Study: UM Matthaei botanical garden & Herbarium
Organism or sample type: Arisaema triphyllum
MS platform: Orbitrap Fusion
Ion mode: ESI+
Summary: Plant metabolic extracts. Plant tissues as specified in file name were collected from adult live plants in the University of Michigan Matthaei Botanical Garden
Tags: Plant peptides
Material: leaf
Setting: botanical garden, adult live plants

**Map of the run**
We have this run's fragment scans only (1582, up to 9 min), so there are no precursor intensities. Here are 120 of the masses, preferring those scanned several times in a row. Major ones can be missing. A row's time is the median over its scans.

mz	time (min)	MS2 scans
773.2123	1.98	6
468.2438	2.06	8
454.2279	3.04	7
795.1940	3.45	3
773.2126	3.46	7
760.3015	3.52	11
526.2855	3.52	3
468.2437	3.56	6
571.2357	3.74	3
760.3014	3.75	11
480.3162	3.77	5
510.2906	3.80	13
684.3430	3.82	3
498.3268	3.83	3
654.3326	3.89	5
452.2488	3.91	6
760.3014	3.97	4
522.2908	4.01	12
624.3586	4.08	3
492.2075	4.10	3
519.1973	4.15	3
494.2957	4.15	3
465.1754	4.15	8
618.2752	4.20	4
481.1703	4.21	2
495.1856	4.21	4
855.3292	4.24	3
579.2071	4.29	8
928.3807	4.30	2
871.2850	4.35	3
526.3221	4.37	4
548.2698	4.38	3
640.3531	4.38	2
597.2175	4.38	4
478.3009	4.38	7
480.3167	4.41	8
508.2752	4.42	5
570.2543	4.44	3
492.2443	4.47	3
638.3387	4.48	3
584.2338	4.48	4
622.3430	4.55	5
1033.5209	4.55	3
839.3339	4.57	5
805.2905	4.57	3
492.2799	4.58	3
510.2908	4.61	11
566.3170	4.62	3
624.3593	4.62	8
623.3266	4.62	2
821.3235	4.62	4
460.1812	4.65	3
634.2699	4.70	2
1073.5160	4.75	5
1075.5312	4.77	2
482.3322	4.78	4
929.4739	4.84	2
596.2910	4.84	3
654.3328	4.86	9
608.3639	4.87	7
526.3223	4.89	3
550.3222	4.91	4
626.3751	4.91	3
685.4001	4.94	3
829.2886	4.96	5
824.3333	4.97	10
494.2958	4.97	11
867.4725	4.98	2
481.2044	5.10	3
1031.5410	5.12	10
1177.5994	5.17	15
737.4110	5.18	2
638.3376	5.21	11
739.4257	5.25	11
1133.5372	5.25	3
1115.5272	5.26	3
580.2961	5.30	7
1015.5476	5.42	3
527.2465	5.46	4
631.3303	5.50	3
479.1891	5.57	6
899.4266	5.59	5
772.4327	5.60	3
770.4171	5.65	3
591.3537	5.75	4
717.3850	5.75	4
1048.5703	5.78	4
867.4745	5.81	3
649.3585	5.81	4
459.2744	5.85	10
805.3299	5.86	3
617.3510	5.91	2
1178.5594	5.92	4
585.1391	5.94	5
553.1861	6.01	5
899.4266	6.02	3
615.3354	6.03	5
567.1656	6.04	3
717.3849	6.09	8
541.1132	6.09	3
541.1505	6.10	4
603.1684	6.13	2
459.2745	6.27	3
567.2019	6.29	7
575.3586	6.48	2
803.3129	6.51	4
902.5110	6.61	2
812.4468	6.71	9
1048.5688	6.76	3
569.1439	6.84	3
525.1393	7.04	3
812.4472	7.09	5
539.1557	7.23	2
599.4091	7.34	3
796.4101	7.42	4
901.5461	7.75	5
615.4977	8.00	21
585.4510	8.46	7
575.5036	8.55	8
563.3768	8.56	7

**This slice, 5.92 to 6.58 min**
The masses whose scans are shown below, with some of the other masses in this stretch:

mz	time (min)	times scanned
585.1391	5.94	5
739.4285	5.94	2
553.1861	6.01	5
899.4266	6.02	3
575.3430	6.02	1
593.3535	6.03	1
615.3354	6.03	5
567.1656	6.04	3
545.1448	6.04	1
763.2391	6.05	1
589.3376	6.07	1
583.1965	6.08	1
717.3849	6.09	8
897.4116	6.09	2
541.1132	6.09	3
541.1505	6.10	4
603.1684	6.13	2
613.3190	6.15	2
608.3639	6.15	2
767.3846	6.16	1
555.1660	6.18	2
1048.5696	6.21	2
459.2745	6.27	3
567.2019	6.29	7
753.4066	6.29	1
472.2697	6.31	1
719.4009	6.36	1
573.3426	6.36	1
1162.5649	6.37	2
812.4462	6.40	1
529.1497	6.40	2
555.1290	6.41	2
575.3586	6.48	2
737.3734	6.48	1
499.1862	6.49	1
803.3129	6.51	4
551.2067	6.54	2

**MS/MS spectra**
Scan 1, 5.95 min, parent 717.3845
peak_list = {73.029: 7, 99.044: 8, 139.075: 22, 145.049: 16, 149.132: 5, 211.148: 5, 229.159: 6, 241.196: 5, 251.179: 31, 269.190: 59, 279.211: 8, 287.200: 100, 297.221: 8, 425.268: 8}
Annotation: Ion formula probably C39H57O12+. Another ion of the same compound would help confirm this. Estimated probability 0.55.
Annotated peaks:
- 73.029 = C3H5O2+
- 99.044 = C5H7O2+
- 139.075 = C8H11O2+
- 145.049 = C6H9O4+
- 149.132 = C11H17+
- 211.148 = C16H19+
- 229.159 = C16H21O+
- 241.196 = C18H25+
- 251.179 = C19H23+
- 269.190 = C19H25O+
- 279.211 = C21H27+
- 287.200 = C19H27O2+
- 297.221 = C21H29O+
- 425.268 = C27H37O4+

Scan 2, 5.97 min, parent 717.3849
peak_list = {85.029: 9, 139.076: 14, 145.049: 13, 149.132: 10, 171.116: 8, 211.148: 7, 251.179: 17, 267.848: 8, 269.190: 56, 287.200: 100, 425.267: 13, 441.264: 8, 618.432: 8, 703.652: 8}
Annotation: Candidate ion formulas, none certain: C39H57O12+, score 0.34. Fragments with one fitting formula: 149.132 C11H17+, 139.076 C8H11O2+, 85.029 C4H5O2+.

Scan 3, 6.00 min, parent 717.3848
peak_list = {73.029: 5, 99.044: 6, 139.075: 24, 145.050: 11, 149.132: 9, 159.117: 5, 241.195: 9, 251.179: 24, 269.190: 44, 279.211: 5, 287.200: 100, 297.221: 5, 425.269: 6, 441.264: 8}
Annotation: Candidate ion formulas, none certain: C39H57O12+, score 0.45. Fragments with one fitting formula: 149.132 C11H17+, 145.050 C6H9O4+, 99.044 C5H7O2+.

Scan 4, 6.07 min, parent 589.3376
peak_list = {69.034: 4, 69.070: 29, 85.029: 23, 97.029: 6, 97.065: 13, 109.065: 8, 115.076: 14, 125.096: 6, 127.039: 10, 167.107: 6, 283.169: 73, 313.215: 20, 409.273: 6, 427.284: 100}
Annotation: Ion C33H49O9+, likely [M+H]+ of C33H48O9; structure open. Estimated probability 0.83.
Annotated peaks:
- 69.034 = C4H5O+
- 69.070 = C5H9+
- 85.029 = C4H5O2+
- 97.029 = C5H5O2+
- 97.065 = C6H9O+
- 109.065 = C7H9O+
- 115.076 = C6H11O2+
- 125.096 = C8H13O+
- 127.039 = C6H7O3+
- 167.107 = C10H15O2+
- 283.169 = C19H23O2+
- 409.273 = C27H37O3+
- 427.284 = C27H39O4+

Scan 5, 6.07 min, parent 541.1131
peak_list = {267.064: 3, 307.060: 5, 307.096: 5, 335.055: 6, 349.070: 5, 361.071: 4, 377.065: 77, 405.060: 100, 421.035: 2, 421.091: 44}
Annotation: Ion C30H21O10+, likely [M+H]+ of C30H20O10; structure open. Estimated probability 0.80.
Annotated peaks:
- 307.060 = C18H11O5+
- 307.096 = C19H15O4+
- 335.055 = C19H11O6+
- 349.070 = C20H13O6+
- 361.071 = C21H13O6+
- 377.065 = C21H13O7+
- 405.060 = C22H13O8+
- 421.091 = C23H17O8+

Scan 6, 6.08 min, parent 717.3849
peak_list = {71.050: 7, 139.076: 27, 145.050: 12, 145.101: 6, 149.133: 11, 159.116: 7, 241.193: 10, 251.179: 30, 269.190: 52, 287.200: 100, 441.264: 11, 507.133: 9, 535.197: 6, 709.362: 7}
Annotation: Candidate ion formulas, none certain: C39H57O12+, score 0.37. Fragments with one fitting formula: 159.116 C12H15+, 149.133 C11H17+, 145.101 C11H13+, 139.076 C8H11O2+, 71.050 C4H7O+.

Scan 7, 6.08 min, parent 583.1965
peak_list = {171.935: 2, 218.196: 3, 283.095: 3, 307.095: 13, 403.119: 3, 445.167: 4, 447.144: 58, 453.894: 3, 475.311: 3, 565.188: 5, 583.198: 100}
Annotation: Candidate ion formulas, none certain: C22H35N2O16+, score 0.67; C35H27N4O5+, score 0.24. If C22H35N2O16+: fragments: 565.188 C22H33N2O15+, 447.144 C14H27N2O14+, 445.167 C15H29N2O13+, 403.119 C12H23N2O13+, 307.095 C19H15O4+, 283.095 C17H15O4+.

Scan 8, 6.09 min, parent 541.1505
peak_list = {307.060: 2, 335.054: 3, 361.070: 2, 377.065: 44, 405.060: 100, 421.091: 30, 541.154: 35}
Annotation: Candidate ion formulas, none certain: C31H25O9+, score 0.14.

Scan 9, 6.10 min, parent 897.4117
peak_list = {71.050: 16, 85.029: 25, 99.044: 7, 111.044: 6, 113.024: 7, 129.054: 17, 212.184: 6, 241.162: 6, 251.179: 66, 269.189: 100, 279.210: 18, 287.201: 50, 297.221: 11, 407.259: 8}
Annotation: Fragments with one fitting formula: 113.024 C5H5O3+, 111.044 C6H7O2+, 99.044 C5H7O2+, 85.029 C4H5O2+, 71.050 C4H7O+.

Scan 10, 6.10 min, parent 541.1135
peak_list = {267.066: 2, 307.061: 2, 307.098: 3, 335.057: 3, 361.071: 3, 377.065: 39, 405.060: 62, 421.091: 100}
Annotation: Ion C30H21O10+, likely [M+H]+ of C30H20O10; structure open. Estimated probability 0.80.
Annotated peaks:
- 377.065 = C21H13O7+
- 405.060 = C22H13O8+
- 421.091 = C23H17O8+

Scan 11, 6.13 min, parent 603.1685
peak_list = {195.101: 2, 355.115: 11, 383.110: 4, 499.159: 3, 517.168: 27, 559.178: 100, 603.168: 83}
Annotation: Ion C27H32NaO14+, likely [M+Na]+ of C27H32O14; structure open. Estimated probability 0.97.
Annotated peaks:
- 355.115 = C18H20NaO6+
- 383.110 = C19H20NaO7+
- 517.168 = C24H30NaO11+
- 559.178 = C26H32NaO12+
- 603.168 = precursor

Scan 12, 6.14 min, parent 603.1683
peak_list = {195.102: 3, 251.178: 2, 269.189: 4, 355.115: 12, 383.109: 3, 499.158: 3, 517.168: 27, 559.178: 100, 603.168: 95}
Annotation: Ion C27H32NaO14+, likely [M+Na]+ of C27H32O14; structure open. Estimated probability 0.97.
Annotated peaks:
- 355.115 = C18H20NaO6+
- 517.168 = C24H30NaO11+
- 559.178 = C26H32NaO12+
- 603.168 = precursor

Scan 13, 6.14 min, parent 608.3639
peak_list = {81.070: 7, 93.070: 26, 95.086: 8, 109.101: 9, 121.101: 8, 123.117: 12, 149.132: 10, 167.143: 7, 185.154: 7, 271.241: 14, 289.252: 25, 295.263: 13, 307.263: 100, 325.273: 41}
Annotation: Ion formula probably C29H54NO12+. Estimated probability 0.56.
Annotated peaks:
- 81.070 = C6H9+
- 93.070 = C7H9+
- 95.086 = C7H11+
- 109.101 = C8H13+
- 121.101 = C9H13+
- 123.117 = C9H15+
- 149.132 = C11H17+
- 167.143 = C11H19O+
- 185.154 = C11H21O2+
- 271.241 = C20H31+
- 289.252 = C20H33O+
- 295.263 = C19H35O2+
- 307.263 = C20H35O2+
- 325.273 = C20H37O3+

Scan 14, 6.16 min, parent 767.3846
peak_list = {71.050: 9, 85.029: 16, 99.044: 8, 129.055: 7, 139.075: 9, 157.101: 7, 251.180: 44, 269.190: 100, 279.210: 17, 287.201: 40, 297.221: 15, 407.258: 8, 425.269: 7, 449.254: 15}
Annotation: The ion is C39H59O15+. Estimated probability 0.92. Class: Steroids and steroid derivatives.
Annotated peaks:
- 71.050 = C4H7O+
- 85.029 = C4H5O2+
- 99.044 = C5H7O2+
- 129.055 = C6H9O3+
- 139.075 = C8H11O2+
- 157.101 = C12H13+
- 251.180 = C19H23+
- 269.190 = C19H25O+
- 279.210 = C21H27+
- 287.201 = C19H27O2+
- 297.221 = C21H29O+
- 407.258 = C27H35O3+
- 425.269 = C27H37O4+
- 449.254 = C25H37O7+

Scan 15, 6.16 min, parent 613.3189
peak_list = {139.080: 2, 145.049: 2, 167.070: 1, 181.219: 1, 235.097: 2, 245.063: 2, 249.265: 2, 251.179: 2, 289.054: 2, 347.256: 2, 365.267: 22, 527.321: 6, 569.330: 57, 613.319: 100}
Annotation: Ion formula probably C29H50NaO12+. Estimated probability 0.60.
Annotated peaks:
- 365.267 = C20H38NaO4+
- 527.321 = C28H47O9+
- 569.330 = C28H50NaO10+
- 613.319 = precursor

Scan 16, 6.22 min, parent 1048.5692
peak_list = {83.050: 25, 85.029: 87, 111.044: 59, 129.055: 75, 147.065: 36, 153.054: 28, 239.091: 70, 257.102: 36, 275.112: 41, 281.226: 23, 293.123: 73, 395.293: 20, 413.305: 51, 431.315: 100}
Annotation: [M+NH4]+ of C51H82O21; probably Chonglou Saponin VII, CC1CCC2(OC1)OC1CC3C4CC=C5CC(OC6OC(CO)C(OC7OC(C)C(OC8OC(C)C(O)C(O)C8O)C(O)C7O)C(O)C6OC6OC(C)C(O)C(O)C6O)CCC5(C)C4CCC3(C)C1(O)C2C or a near isomer. Estimated probability 0.83. Class: Steroids and steroid derivatives.
Annotated peaks:
- 83.050 = C5H7O+
- 85.029 = C4H5O2+
- 111.044 = C6H7O2+
- 129.055 = C6H9O3+
- 147.065 = C6H11O4+
- 153.054 = C8H9O3+
- 239.091 = C12H15O5+
- 257.102 = C12H17O6+
- 275.112 = C12H19O7+
- 281.226 = C21H29+
- 293.123 = C12H21O8+
- 395.293 = C27H39O2+
- 413.305 = C27H41O3+
- 431.315 = C27H43O4+

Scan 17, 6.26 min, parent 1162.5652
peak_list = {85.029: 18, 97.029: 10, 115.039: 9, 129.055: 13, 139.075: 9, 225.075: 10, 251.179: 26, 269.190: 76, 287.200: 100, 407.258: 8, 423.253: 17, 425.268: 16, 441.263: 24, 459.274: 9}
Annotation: Fragments with one fitting formula: 129.055 C6H9O3+, 115.039 C5H7O3+, 97.029 C5H5O2+, 85.029 C4H5O2+.

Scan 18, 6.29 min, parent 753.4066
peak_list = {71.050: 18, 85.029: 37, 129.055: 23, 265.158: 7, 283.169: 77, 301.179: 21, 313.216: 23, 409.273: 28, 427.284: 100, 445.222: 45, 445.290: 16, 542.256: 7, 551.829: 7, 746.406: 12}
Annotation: Ion formula probably C39H61O14+. Estimated probability 0.76. Class: Steroids and steroid derivatives.
Annotated peaks:
- 71.050 = C4H7O+
- 85.029 = C4H5O2+
- 129.055 = C6H9O3+
- 265.158 = C19H21O+
- 283.169 = C19H23O2+
- 301.179 = C19H25O3+
- 313.216 = C21H29O2+
- 409.273 = C27H37O3+
- 427.284 = C27H39O4+
- 445.222 = C25H33O7+

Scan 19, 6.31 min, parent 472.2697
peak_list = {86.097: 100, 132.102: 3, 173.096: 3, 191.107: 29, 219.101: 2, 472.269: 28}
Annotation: Ion formula probably C27H38NO6+. A better scan would help confirm this. Estimated probability 0.88.
Annotated peaks:
- 86.097 = C5H12N+
- 191.107 = C12H15O2+
- 472.269 = precursor

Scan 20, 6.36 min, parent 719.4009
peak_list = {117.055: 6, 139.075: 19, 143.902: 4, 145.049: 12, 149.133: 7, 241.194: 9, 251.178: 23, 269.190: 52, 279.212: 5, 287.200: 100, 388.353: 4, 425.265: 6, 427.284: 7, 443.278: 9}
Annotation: Fragments with one fitting formula: 149.133 C11H17+, 117.055 C5H9O3+.

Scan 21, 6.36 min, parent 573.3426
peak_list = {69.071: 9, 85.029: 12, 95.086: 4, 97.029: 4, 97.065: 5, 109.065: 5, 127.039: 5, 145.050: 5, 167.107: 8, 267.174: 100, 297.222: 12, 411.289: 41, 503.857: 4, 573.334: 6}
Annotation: The ion is C33H49O8+. Estimated probability 0.95. Class: Steroids and steroid derivatives.
Annotated peaks:
- 69.071 = C5H9+
- 85.029 = C4H5O2+
- 97.029 = C5H5O2+
- 97.065 = C6H9O+
- 109.065 = C7H9O+
- 127.039 = C6H7O3+
- 145.050 = C6H9O4+
- 167.107 = C10H15O2+
- 267.174 = C19H23O+
- 297.222 = C21H29O+
- 411.289 = C27H39O3+

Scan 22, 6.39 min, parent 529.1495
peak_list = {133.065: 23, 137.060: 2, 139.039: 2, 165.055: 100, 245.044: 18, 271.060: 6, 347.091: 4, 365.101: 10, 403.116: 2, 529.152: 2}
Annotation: Ion C30H25O9+, likely [M+H]+ of C30H24O9; structure open. A better scan would help confirm this. Estimated probability 0.80.
Annotated peaks:
- 133.065 = C9H9O+
- 165.055 = C9H9O3+
- 245.044 = C13H9O5+
- 271.060 = C15H11O5+
- 347.091 = C21H15O5+
- 365.101 = C21H17O6+
- 529.152 = precursor

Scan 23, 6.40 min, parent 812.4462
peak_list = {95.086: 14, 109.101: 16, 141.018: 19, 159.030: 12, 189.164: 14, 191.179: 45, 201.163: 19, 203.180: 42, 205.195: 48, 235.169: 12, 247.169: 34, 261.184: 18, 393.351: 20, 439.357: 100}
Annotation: Ion C41H66NO15+, likely [M+NH4]+ of C41H62O15; structure open. Estimated probability 0.94. Class: Prenol lipids.
Candidates for C41H62O15 [M+NH4]+, with the chance of each:
- Betavulgaroside IV, CC1(C)CCC2(C(=O)O)CCC3(C)C(=CCC4C5(C)CCC(OC6OC(C(=O)O)C(O)C(OC(OCC(=O)O)C(O)C(=O)O)C6O)C(C)(C)C5CCC43C)C2C1, p=0.43
- CC1C(OC2OC(C(=O)O)C(O)C(O)C2OC2OC(C(=O)O)C(O)C(O)C2O)CCC2(C)C1CCC1(C)C2CC=C2C3CC(C)(C(=O)O)CCC3(C)CCC21C, p=0.07
- none of these, p=0.50
Annotated peaks:
- 95.086 = C7H11+
- 109.101 = C8H13+
- 141.018 = C6H5O4+
- 159.030 = C6H7O5+
- 189.164 = C14H21+
- 191.179 = C14H23+
- 201.163 = C15H21+
- 203.180 = C15H23+
- 205.195 = C15H25+
- 235.169 = C15H23O2+
- 247.169 = C16H23O2+
- 261.184 = C17H25O2+
- 393.351 = C29H45+
- 439.357 = C30H47O2+

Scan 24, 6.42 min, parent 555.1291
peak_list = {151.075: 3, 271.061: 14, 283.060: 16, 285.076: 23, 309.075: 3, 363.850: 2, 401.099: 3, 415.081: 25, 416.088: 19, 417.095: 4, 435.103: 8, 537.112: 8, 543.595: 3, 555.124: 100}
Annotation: Candidate ion formulas, none certain: C26H28NaO10S+, score 0.59. Top candidate: [M+Na]+ of C26H28O10S. If C26H28NaO10S+: assigned ions: 435.103 C22H20NaO8+, 417.095 C22H18NaO7+, 401.099 C22H18NaO6+, 309.075 C18H13O5+, 151.075 C9H11O2+.

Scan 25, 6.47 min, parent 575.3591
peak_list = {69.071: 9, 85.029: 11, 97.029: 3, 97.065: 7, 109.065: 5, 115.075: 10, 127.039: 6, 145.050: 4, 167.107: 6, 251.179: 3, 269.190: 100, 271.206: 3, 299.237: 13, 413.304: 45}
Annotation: The ion is C33H51O8+. Estimated probability 1.00. Class: Steroids and steroid derivatives.
Candidates, with the chance of each:
- CC1=C(CCC(C)COC2OC(CO)C(O)C(O)C2O)OC2CC3C4CCC5=CC(=O)CCC5(C)C4CCC3(C)C12 as [M+H]+, p=0.08
- CC(CCC1(O)OC2CC3C4CCC5=CC(=O)CCC5(C)C4CCC3(C)C2C1C)COC1OC(CO)C(O)C(O)C1O as [M+H-H2O]+, p=0.04
- none of these, p=0.88
Annotated peaks:
- 69.071 = C5H9+
- 85.029 = C4H5O2+
- 97.065 = C6H9O+
- 109.065 = C7H9O+
- 115.075 = C6H11O2+
- 127.039 = C6H7O3+
- 145.050 = C6H9O4+
- 167.107 = C10H15O2+
- 269.190 = C19H25O+
- 299.237 = C21H31O+
- 413.304 = C27H41O3+

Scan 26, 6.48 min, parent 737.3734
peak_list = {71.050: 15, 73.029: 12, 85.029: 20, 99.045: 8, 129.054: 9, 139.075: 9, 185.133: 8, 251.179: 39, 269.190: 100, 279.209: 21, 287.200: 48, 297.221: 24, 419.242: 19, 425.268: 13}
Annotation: Candidate ion formulas, none certain: C38H57O14+, score 0.65. Top candidate: [M+H]+ of C38H56O14. If C38H57O14+: fragments: 425.268 C27H37O4+, 419.242 C24H35O6+, 297.221 C21H29O+, 287.200 C19H27O2+, 269.190 C19H25O+, 251.179 C19H23+, 185.133 C14H17+, 139.075 C8H11O2+, 129.054 C6H9O3+, 99.045 C5H7O2+, 85.029 C4H5O2+, 73.029 C3H5O2+, 71.050 C4H7O+.

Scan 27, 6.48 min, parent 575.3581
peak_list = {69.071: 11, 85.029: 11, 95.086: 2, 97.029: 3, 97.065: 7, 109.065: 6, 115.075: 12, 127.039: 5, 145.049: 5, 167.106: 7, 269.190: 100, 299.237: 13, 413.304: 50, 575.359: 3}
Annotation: The ion is C33H51O8+. Estimated probability 1.00.
Candidates, with the chance of each:
- CC1=C(CCC(C)COC2OC(CO)C(O)C(O)C2O)OC2CC3C4CCC5=CC(=O)CCC5(C)C4CCC3(C)C12 as [M+H]+, p=0.08
- CC(CCC1(O)OC2CC3C4CCC5=CC(=O)CCC5(C)C4CCC3(C)C2C1C)COC1OC(CO)C(O)C(O)C1O as [M+H-H2O]+, p=0.04
- none of these, p=0.88
Annotated peaks:
- 69.071 = C5H9+
- 85.029 = C4H5O2+
- 97.065 = C6H9O+
- 109.065 = C7H9O+
- 115.075 = C6H11O2+
- 127.039 = C6H7O3+
- 145.049 = C6H9O4+
- 167.106 = C10H15O2+
- 269.190 = C19H25O+
- 299.237 = C21H31O+
- 413.304 = C27H41O3+
- 575.359 = precursor

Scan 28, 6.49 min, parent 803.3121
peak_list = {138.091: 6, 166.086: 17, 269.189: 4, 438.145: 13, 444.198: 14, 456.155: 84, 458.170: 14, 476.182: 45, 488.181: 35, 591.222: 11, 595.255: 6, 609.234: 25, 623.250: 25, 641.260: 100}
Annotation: Ion C41H47N4O13+, likely [M+H]+ of C41H46N4O13; structure open. Estimated probability 0.99. Class: Tetrapyrroles and derivatives.
Annotated peaks:
- 138.091 = C8H12NO+
- 166.086 = C9H12NO2+
- 269.189 = C19H25O+
- 438.145 = C26H20N3O4+
- 444.198 = C19H30N3O9+
- 456.155 = C26H22N3O5+
- 458.170 = C26H24N3O5+
- 476.182 = C26H26N3O6+
- 488.181 = C27H26N3O6+
- 623.250 = C35H35N4O7+
- 641.260 = C35H37N4O8+

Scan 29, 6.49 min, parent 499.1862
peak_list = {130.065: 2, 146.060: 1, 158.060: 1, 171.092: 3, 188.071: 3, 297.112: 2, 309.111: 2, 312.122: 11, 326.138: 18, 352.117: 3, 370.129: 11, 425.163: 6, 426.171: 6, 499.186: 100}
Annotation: Candidate ion formulas, none certain: C29H27N2O6+, score 0.46. Fragments with one fitting formula: 171.092 C11H11N2+, 130.065 C9H8N+.

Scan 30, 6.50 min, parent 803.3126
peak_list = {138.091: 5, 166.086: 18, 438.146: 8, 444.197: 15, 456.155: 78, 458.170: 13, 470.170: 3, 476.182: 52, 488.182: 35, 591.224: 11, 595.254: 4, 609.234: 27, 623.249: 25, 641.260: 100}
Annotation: Ion C41H47N4O13+, likely [M+H]+ of C41H46N4O13; structure open. Estimated probability 0.99. Class: Tetrapyrroles and derivatives.
Annotated peaks:
- 138.091 = C8H12NO+
- 166.086 = C9H12NO2+
- 438.146 = C26H20N3O4+
- 456.155 = C26H22N3O5+
- 458.170 = C26H24N3O5+
- 476.182 = C26H26N3O6+
- 488.182 = C27H26N3O6+
- 623.249 = C35H35N4O7+

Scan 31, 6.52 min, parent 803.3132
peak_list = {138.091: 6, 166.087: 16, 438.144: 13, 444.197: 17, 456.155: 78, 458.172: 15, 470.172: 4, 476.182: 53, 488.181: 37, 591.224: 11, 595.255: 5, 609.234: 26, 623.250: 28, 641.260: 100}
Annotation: Ion C41H47N4O13+, likely [M+H]+ of C41H46N4O13; structure open. Estimated probability 0.99.
Annotated peaks:
- 138.091 = C8H12NO+
- 166.087 = C9H12NO2+
- 438.144 = C26H20N3O4+
- 456.155 = C26H22N3O5+
- 458.172 = C26H24N3O5+
- 476.182 = C26H26N3O6+
- 488.181 = C27H26N3O6+
- 623.250 = C35H35N4O7+
- 641.260 = C35H37N4O8+

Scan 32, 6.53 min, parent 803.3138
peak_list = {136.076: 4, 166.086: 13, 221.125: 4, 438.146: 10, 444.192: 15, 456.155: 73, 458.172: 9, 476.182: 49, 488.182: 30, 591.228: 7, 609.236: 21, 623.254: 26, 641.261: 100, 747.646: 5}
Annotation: Ion C41H47N4O13+, likely [M+H]+ of C41H46N4O13; structure open. Estimated probability 0.99. Class: Tetrapyrroles and derivatives.
Annotated peaks:
- 136.076 = C8H10NO+
- 166.086 = C9H12NO2+
- 221.125 = C7H17N4O4+
- 444.192 = C26H26N3O4+
- 456.155 = C26H22N3O5+
- 458.172 = C26H24N3O5+
- 476.182 = C26H26N3O6+
- 488.182 = C27H26N3O6+
- 641.261 = C35H37N4O8+

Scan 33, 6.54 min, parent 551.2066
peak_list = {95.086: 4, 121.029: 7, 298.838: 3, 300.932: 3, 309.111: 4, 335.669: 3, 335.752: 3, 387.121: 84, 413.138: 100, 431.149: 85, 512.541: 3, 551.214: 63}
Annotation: Candidate ion formulas, none certain: C34H31O7+, score 0.53. Top candidate: [M+H]+ of C34H30O7. If C34H31O7+: fragment formulas: 431.149 C26H23O6+, 413.138 C26H21O5+, 387.121 C24H19O5+, 121.029 C7H5O2+.

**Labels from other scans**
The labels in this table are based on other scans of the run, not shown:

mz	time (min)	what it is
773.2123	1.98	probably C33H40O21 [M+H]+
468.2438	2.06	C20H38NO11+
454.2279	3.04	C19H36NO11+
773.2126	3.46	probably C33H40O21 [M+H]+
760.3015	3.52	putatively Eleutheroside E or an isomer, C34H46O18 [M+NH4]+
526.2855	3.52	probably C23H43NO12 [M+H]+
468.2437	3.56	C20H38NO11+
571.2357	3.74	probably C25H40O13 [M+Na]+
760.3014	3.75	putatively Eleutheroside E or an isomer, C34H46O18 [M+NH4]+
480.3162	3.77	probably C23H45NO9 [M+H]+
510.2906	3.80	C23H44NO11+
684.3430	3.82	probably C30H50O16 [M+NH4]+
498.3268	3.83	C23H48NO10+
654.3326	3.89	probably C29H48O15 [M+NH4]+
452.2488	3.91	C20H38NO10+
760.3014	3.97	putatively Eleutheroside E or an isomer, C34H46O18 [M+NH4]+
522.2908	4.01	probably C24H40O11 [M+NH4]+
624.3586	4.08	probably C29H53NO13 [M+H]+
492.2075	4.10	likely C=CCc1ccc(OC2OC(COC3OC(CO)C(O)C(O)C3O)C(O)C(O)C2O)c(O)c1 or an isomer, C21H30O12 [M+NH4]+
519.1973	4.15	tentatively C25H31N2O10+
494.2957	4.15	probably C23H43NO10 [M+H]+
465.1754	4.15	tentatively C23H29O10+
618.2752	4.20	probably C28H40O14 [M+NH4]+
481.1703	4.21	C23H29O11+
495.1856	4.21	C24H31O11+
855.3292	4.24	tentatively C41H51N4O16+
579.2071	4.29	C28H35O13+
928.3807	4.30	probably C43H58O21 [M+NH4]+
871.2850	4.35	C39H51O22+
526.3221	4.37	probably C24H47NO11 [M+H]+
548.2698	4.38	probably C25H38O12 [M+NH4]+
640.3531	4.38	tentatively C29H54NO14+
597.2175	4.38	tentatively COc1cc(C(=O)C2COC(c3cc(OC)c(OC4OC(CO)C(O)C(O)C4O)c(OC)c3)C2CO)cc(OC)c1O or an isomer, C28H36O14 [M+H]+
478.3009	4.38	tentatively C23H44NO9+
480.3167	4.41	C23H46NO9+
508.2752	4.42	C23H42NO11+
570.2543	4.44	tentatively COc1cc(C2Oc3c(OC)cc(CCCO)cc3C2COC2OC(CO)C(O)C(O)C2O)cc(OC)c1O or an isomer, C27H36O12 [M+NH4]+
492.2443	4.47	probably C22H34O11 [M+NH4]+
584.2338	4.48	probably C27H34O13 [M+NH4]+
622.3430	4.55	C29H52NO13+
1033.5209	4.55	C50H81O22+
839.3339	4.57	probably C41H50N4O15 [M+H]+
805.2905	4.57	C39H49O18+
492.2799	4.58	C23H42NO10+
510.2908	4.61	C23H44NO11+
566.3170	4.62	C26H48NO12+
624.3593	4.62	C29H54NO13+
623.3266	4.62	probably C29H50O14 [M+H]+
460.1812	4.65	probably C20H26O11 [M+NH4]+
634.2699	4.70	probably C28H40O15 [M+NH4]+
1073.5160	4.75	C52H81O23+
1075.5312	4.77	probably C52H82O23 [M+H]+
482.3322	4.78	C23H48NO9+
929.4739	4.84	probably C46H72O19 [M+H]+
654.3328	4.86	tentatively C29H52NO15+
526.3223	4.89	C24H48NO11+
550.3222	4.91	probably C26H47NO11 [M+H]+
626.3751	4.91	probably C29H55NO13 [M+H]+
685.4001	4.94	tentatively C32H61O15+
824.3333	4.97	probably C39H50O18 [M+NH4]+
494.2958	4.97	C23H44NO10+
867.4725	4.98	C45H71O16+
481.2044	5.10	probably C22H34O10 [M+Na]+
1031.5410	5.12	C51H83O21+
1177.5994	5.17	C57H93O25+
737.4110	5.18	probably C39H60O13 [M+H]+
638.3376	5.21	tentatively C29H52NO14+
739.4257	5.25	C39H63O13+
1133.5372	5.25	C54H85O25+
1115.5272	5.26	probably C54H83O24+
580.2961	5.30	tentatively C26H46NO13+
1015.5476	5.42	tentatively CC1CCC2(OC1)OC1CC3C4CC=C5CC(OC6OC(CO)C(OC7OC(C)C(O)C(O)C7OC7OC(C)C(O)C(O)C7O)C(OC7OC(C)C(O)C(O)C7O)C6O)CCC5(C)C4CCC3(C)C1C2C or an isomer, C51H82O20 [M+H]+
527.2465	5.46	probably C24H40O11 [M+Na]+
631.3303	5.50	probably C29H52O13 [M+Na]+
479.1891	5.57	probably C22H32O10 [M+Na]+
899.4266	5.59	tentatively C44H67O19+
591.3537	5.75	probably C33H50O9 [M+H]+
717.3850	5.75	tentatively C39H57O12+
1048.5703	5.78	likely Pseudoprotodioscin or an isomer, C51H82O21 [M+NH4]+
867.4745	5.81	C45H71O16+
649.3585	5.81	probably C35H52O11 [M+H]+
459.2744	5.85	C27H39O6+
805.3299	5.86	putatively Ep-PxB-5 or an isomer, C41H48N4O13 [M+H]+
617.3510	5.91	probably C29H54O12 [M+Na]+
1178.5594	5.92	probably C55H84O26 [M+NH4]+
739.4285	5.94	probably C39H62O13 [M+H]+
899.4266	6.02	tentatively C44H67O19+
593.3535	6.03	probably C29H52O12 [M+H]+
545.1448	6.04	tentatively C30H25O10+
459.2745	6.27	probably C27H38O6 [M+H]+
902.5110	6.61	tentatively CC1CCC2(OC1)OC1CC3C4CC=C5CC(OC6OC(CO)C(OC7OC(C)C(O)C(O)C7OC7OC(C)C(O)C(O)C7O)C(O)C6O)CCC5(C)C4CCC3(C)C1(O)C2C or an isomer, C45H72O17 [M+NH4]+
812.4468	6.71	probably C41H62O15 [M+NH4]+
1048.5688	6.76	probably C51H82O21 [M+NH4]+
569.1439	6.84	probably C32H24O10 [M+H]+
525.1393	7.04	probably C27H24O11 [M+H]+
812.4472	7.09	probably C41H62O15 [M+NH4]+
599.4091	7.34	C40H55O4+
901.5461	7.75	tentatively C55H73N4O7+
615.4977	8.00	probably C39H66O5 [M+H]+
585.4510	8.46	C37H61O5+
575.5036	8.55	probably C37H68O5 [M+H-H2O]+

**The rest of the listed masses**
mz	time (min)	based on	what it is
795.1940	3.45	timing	probably [M+Na]+ of the molecule that gives 773.2126 (C33H40O21)
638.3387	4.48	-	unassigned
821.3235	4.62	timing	probably [M+H-H2O]+ of the molecule that gives 839.3339 (C41H50N4O15)
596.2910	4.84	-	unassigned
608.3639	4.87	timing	probably [M+H-H2O]+ of the molecule that gives 626.3751 (C29H55NO13)
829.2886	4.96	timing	probably [M+Na]+ of the molecule that gives 824.3333 (C39H50O18)
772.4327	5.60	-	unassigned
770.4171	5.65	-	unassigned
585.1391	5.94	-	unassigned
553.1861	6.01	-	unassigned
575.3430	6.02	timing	probably [M+H-H2O]+ of the molecule that gives 593.3535 (C29H52O12)
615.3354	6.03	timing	probably [M+Na]+ of the molecule that gives 593.3535 (C29H52O12)
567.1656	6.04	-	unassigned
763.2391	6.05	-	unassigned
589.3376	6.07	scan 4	probably C33H48O9 [M+H]+
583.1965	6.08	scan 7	unassigned
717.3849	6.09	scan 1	tentatively C39H57O12+
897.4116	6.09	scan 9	unassigned
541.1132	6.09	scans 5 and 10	probably C30H20O10 [M+H]+
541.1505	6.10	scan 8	unassigned
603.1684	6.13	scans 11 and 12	probably C27H32O14 [M+Na]+
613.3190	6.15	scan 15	tentatively C29H50NaO12+
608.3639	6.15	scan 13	tentatively C29H54NO12+
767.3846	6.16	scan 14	C39H59O15+
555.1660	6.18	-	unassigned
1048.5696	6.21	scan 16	likely Chonglou Saponin VII or an isomer, C51H82O21 [M+NH4]+
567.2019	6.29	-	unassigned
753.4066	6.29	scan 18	tentatively C39H61O14+
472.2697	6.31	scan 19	tentatively C27H38NO6+
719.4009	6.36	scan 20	unassigned
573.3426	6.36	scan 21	C33H49O8+
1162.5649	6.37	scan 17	unassigned
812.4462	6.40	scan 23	probably C41H62O15 [M+NH4]+
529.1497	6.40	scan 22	probably C30H24O9 [M+H]+
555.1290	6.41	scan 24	unassigned
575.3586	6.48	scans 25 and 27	C33H51O8+
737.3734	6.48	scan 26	unassigned
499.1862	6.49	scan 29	unassigned
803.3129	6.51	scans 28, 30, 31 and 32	probably C41H46N4O13 [M+H]+
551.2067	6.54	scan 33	unassigned
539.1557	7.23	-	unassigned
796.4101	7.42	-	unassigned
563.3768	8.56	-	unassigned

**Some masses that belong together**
- At 3.46 min, 2 masses probably come from one molecule, C33H40O21: 773.2126 [M+H]+ and 795.1940 [M+Na]+.
- At 4.57 min, 2 masses probably come from one molecule, C41H50N4O15: 839.3339 [M+H]+ and 821.3235 [M+H-H2O]+.
- At 4.91 min, 2 masses probably come from one molecule, C29H55NO13: 626.3751 [M+H]+ and 608.3639 [M+H-H2O]+.
- At 4.97 min, 2 masses probably come from one molecule, C39H50O18: 824.3333 [M+NH4]+ and 829.2886 [M+Na]+.
- At 6.03 min, 3 masses probably come from one molecule, C29H52O12: 593.3535 [M+H]+, 615.3354 [M+Na]+ and 575.3430 [M+H-H2O]+.